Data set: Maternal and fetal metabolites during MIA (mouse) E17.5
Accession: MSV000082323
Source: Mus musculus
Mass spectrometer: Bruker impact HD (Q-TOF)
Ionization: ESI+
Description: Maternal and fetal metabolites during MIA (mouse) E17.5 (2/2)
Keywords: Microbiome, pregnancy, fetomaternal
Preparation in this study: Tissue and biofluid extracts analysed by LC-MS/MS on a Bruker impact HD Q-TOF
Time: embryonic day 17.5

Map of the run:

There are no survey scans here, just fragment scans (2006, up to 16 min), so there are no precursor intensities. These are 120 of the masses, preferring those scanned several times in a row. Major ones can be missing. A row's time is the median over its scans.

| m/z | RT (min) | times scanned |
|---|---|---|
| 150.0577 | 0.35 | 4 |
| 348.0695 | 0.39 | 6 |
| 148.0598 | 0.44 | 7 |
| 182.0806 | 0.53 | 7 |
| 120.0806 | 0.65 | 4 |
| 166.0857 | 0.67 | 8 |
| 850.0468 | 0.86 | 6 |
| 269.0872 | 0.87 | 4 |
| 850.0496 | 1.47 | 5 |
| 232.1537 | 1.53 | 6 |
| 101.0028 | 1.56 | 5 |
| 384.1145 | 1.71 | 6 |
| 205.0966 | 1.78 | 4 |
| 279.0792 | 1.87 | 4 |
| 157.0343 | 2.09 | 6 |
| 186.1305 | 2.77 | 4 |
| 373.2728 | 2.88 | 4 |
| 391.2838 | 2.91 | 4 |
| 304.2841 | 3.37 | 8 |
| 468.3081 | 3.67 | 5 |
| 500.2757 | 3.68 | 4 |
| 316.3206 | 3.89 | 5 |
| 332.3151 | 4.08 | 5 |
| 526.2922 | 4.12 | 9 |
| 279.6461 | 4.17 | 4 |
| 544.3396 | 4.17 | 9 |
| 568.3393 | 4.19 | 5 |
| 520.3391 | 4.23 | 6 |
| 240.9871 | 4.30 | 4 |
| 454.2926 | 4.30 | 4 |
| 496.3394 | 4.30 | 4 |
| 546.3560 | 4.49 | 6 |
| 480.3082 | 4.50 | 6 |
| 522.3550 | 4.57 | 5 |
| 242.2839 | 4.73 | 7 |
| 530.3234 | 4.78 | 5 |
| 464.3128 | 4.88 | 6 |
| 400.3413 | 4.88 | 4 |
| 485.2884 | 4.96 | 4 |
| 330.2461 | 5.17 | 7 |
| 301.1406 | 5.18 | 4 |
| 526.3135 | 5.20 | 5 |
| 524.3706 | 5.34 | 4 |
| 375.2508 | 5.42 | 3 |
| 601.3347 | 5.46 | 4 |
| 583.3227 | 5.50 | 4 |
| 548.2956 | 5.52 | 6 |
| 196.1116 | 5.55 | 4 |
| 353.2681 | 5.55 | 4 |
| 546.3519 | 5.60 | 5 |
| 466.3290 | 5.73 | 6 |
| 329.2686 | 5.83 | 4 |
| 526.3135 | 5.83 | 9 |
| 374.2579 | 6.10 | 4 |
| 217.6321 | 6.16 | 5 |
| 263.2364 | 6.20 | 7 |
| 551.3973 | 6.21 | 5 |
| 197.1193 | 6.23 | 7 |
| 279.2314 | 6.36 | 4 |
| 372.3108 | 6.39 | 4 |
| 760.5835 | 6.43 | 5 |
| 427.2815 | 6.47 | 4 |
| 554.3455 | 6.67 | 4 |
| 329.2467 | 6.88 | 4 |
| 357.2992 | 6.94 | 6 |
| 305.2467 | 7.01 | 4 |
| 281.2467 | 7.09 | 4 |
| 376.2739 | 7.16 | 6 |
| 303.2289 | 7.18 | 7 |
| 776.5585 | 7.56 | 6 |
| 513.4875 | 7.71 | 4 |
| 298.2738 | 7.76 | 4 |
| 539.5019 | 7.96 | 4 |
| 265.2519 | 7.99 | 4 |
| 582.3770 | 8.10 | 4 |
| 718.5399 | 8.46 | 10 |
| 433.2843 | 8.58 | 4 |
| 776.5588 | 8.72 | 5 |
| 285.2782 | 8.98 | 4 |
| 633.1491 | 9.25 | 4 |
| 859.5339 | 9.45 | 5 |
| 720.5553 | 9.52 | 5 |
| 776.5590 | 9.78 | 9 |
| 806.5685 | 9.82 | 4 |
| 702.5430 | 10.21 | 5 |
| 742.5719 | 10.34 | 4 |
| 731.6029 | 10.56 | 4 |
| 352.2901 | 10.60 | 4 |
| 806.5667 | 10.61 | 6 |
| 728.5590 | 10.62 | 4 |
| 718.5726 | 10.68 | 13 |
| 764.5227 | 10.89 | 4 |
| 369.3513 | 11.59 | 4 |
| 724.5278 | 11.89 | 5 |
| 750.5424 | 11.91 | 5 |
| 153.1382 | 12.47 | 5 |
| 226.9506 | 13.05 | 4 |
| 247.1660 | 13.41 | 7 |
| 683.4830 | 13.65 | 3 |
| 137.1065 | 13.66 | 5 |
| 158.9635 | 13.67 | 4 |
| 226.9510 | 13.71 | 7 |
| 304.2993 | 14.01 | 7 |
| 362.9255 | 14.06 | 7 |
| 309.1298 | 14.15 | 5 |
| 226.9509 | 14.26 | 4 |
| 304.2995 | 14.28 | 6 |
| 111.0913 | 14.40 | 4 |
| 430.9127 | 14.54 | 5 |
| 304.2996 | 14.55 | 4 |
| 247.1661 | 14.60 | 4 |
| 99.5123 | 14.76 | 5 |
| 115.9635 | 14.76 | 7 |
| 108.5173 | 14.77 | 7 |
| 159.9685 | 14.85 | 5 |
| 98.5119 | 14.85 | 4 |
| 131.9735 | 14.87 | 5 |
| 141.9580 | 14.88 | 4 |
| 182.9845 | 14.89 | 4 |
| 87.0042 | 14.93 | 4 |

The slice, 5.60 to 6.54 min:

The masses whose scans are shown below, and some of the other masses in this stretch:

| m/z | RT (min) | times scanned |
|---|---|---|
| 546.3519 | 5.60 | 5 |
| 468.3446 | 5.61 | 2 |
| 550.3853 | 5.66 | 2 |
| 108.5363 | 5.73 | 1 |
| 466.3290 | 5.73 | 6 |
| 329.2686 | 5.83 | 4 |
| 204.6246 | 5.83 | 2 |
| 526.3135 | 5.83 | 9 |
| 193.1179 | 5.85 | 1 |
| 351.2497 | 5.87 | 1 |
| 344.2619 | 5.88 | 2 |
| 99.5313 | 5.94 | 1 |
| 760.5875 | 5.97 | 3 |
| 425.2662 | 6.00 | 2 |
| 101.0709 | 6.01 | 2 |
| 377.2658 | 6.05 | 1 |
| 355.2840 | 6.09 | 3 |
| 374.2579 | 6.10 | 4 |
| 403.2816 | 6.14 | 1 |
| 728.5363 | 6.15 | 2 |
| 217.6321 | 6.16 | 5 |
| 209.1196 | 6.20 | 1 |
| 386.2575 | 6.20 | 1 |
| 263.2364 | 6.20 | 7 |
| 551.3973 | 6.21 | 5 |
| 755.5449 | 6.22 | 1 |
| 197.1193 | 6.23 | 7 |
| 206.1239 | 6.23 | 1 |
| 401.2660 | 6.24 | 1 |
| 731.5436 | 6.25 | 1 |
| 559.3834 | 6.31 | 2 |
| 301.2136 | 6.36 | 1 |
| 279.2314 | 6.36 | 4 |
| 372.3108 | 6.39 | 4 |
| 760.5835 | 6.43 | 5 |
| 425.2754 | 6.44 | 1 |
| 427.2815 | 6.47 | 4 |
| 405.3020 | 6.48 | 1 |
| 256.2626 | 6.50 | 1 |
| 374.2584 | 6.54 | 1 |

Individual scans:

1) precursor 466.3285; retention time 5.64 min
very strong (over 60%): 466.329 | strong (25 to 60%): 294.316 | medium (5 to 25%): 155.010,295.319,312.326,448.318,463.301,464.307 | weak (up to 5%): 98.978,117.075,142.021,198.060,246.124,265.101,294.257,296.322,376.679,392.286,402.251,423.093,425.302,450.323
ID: C23H49NO6P+; most likely C23H48NO6P as [M+H]+. No structure assigned. Class: Glycerophospholipids.
Peak assignments:
- m/z 155.010 C3H8O5P+
- m/z 294.316 C20H40N+
- m/z 312.326 C20H42NO+
- m/z 425.302 C21H46O6P+
- m/z 448.318 C23H47NO5P+
- m/z 466.329 C23H49NO6P+ precursor

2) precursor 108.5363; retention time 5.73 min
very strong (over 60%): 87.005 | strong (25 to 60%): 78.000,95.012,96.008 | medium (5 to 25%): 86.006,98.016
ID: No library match. No confident formula.

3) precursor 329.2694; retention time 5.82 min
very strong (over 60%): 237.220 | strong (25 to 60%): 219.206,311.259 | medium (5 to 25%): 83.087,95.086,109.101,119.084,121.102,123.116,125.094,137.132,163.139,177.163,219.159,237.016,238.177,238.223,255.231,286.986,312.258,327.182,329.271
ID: The ion is C19H37O4+.
Peak assignments:
- m/z 95.086 C7H11+
- m/z 109.101 C8H13+
- m/z 119.084 C9H11+
- m/z 123.116 C9H15+
- m/z 137.132 C10H17+
- m/z 177.163 C13H21+
- m/z 219.159 C11H23O4+
- m/z 237.220 C16H29O+
- m/z 255.231 C16H31O2+
- m/z 311.259 C19H35O3+
- m/z 329.271 C19H37O4+ precursor

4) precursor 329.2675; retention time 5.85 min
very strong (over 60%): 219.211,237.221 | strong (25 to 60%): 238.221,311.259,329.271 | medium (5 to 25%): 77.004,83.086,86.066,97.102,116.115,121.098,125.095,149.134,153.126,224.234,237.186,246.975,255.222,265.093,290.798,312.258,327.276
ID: Tentatively the lipid MG 16:1 (C19H36O4, [M+H]+).

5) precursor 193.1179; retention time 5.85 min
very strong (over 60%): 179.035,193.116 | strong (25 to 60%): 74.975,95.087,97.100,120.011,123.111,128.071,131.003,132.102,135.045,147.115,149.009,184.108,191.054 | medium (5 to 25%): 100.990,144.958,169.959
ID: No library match. No confident formula. Small ions: 132.102 C6H14NO2+.

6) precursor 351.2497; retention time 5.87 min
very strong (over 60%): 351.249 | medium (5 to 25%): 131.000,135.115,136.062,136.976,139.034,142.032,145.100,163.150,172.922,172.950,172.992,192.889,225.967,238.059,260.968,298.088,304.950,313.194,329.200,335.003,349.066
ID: Elutes with scan 4, and the two masses fit one molecule, C19H36O4, as [M+H]+ there and [M+Na]+ here. So this ion is probably C19H36NaO4+.

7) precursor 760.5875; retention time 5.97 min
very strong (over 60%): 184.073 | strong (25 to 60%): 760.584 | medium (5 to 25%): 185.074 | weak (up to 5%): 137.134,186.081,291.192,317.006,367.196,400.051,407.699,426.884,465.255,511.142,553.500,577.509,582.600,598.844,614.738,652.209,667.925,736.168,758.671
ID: phosphatidylcholine; PC 34:1; C42H82NO8P; [M+H]+.
Peak assignments:
- m/z 184.073 C5H15NO4P+
- m/z 760.584 C42H83NO8P+ precursor

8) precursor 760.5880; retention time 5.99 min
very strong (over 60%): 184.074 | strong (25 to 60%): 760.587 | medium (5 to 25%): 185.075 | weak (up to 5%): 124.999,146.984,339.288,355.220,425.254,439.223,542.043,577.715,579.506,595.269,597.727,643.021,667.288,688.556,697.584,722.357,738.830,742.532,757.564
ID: PC 34:1, C42H82NO8P, [M+H]+; phosphatidylcholine by its class-specific fragments. Sum composition; the individual chains are not resolved.
Peak assignments:
- m/z 184.074 C5H15NO4P+
- m/z 339.288 C21H39O3+
- m/z 760.587 C42H83NO8P+ precursor

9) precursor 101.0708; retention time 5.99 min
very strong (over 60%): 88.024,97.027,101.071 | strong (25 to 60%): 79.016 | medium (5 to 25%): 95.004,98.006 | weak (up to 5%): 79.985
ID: C4H9N2O+; most likely C4H8N2O as [M+H]+. No structure assigned. Some main peaks are unassigned, so the spectrum may be mixed.

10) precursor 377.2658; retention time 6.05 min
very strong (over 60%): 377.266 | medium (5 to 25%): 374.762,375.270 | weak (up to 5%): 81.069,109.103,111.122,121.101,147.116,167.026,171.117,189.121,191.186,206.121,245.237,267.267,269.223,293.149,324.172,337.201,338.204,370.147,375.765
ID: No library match. No confident formula. Small ions: 171.117 C13H15+, 147.116 C11H15+, 121.101 C9H13+, 81.069 C6H9+.

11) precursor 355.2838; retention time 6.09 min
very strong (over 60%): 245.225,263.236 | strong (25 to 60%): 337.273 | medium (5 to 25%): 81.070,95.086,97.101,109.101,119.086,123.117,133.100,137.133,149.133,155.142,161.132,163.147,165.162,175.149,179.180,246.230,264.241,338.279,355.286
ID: MG 18:2, C21H38O4, [M+H]+ (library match). The chain is known only by its carbons and double bonds. Compound class: monoacylglycerol.
Peak assignments:
- m/z 81.070 C6H9+
- m/z 95.086 C7H11+
- m/z 97.101 C7H13+
- m/z 109.101 C8H13+
- m/z 119.086 C9H11+
- m/z 123.117 C9H15+
- m/z 133.100 C10H13+
- m/z 137.133 C10H17+
- m/z 149.133 C11H17+
- m/z 155.142 C10H19O+
- m/z 161.132 C12H17+
- m/z 163.147 C12H19+
- m/z 165.162 C12H21+
- m/z 179.180 C13H23+
- m/z 245.225 C18H29+
- m/z 263.236 C18H31O+
- m/z 337.273 C21H37O3+
- m/z 355.286 C21H39O4+ precursor

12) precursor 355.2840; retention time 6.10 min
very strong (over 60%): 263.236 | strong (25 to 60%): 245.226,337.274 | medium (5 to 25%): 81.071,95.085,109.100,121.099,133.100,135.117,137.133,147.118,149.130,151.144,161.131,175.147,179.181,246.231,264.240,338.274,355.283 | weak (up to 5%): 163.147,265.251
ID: C21H38O4, seen as [M+H]+: MG 18:2. (monoacylglycerol).
Peak assignments:
- m/z 95.085 C7H11+
- m/z 133.100 C10H13+
- m/z 135.117 C10H15+
- m/z 137.133 C10H17+
- m/z 161.131 C12H17+
- m/z 163.147 C12H19+
- m/z 175.147 C13H19+
- m/z 245.226 C18H29+
- m/z 263.236 C18H31O+
- m/z 265.251 C18H33O+
- m/z 337.274 C21H37O3+
- m/z 355.283 C21H39O4+ precursor

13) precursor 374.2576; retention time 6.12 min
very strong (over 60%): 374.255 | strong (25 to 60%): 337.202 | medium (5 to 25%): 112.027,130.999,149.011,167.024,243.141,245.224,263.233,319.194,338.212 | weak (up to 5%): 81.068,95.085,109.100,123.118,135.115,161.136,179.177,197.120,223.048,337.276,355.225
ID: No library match. No confident formula. Small ions: 109.100 C8H13+, 95.085 C7H11+.

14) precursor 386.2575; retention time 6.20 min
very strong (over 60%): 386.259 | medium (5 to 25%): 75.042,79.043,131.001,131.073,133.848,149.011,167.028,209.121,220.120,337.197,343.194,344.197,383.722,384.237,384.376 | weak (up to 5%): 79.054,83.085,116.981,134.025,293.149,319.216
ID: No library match. No confident formula. Small ions: 83.085 C6H11+, 79.054 C6H7+.

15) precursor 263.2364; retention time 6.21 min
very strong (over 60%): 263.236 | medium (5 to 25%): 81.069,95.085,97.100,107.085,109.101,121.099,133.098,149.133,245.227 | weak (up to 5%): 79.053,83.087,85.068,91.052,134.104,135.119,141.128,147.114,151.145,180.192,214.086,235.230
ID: The ion is C18H31O+.
Peak assignments:
- m/z 79.053 C6H7+
- m/z 81.069 C6H9+
- m/z 95.085 C7H11+
- m/z 107.085 C8H11+
- m/z 109.101 C8H13+
- m/z 141.128 C9H17O+
- m/z 149.133 C11H17+
- m/z 245.227 C18H29+
- m/z 263.236 C18H31O+ precursor

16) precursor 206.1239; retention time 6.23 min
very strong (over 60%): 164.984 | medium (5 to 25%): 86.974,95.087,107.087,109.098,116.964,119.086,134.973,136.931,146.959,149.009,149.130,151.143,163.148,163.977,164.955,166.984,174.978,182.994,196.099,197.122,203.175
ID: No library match. No confident formula.

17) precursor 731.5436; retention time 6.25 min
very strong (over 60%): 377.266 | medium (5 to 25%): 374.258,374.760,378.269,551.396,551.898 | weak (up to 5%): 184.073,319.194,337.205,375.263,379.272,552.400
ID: The ion is C42H76NaO8+.

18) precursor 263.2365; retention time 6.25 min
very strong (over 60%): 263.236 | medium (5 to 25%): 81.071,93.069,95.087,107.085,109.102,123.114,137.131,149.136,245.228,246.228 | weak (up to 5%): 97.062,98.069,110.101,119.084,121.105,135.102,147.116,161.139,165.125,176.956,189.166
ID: The ion is C18H31O+. This scan alone may not settle the call.

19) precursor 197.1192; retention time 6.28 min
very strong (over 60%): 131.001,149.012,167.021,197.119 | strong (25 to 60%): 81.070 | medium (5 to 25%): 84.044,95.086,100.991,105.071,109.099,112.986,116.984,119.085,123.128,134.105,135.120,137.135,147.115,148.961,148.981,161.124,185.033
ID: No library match. No confident formula. Small ions: 95.086 C7H11+.

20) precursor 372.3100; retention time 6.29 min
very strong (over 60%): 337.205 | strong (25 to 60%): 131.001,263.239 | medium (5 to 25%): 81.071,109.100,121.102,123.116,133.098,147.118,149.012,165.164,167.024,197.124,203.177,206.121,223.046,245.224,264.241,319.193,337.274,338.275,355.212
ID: Tentative composition C21H42NO4+. This ion alone may not settle the call. Some main peaks are unassigned, so the spectrum may be mixed.

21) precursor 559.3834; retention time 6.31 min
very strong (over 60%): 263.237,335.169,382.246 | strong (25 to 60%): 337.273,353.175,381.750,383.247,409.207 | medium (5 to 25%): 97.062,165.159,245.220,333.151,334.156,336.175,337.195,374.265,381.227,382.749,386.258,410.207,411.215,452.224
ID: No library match. No confident formula.

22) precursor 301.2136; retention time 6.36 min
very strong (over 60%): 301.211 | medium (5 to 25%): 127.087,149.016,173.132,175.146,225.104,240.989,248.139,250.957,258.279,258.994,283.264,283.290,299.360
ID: The ion is C18H30NaO2+. This ion alone may not settle the call.

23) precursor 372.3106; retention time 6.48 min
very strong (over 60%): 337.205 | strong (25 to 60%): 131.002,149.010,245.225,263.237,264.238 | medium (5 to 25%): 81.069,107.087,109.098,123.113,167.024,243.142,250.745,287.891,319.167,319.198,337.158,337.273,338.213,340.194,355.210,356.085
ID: Tentative composition C21H42NO4+. This scan alone may not settle the call. Some main peaks are unassigned, so the spectrum may be mixed.

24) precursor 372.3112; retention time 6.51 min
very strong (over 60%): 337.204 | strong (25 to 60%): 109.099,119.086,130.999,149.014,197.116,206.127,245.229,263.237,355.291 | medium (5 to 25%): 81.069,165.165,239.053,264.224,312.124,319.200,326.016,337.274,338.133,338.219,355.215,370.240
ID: Tentative composition C21H42NO4+. Some main peaks are unassigned, so the spectrum may be mixed.

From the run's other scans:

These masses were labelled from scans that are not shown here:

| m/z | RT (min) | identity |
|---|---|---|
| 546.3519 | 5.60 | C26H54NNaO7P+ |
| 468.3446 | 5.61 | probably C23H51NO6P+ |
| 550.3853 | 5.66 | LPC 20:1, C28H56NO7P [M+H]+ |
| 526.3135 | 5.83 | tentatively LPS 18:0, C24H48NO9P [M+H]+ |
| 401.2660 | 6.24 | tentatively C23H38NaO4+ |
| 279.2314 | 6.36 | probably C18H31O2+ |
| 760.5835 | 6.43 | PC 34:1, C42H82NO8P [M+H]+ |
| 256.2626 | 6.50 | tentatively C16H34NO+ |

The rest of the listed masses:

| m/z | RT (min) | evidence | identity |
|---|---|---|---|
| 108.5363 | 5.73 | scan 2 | unknown |
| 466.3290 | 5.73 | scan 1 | probably C23H48NO6P [M+H]+ |
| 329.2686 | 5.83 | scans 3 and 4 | tentatively MG 16:1, C19H36O4 [M+H]+ |
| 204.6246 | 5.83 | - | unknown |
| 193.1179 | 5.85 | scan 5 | unknown |
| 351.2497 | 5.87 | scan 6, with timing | probably [M+Na]+ of the molecule that gives 329.2686 (tentatively MG 16:1) |
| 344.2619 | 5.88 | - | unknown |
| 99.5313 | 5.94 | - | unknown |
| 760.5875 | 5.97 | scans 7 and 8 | PC 34:1, C42H82NO8P [M+H]+ |
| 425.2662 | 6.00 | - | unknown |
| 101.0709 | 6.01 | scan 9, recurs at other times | probably C4H8N2O [M+H]+ (the spectrum may be mixed) (perhaps background, or a peak's tail) |
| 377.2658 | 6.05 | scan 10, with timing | probably [M+Na]+ of the molecule that gives 355.2840 (putatively MG 18:2) |
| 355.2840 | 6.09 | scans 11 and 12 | putatively MG 18:2, C21H38O4 [M+H]+ |
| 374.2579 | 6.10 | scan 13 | unknown |
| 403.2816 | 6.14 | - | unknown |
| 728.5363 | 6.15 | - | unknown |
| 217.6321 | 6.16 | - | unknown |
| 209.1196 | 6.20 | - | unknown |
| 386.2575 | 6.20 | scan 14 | unknown |
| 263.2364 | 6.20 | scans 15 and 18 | C18H31O+ |
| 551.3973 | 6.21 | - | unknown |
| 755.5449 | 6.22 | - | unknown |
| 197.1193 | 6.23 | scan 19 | unknown |
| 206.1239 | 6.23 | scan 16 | unknown |
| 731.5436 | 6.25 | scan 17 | C42H76NaO8+ |
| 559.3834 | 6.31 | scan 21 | unknown |
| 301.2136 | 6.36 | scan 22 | probably C18H30NaO2+ |
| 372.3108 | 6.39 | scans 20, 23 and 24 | tentatively C21H42NO4+ (the spectrum may be mixed) |
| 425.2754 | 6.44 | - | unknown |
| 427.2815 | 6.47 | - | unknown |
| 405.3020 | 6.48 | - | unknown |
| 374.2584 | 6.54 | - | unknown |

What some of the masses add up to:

- At 5.83 min, 2 masses probably come from one molecule, tentatively MG 16:1 (C19H36O4): 329.2686 [M+H]+ and 351.2497 [M+Na]+.
- At 6.09 min, 2 masses probably come from one molecule, putatively MG 18:2 (C21H38O4): 355.2840 [M+H]+ and 377.2658 [M+Na]+.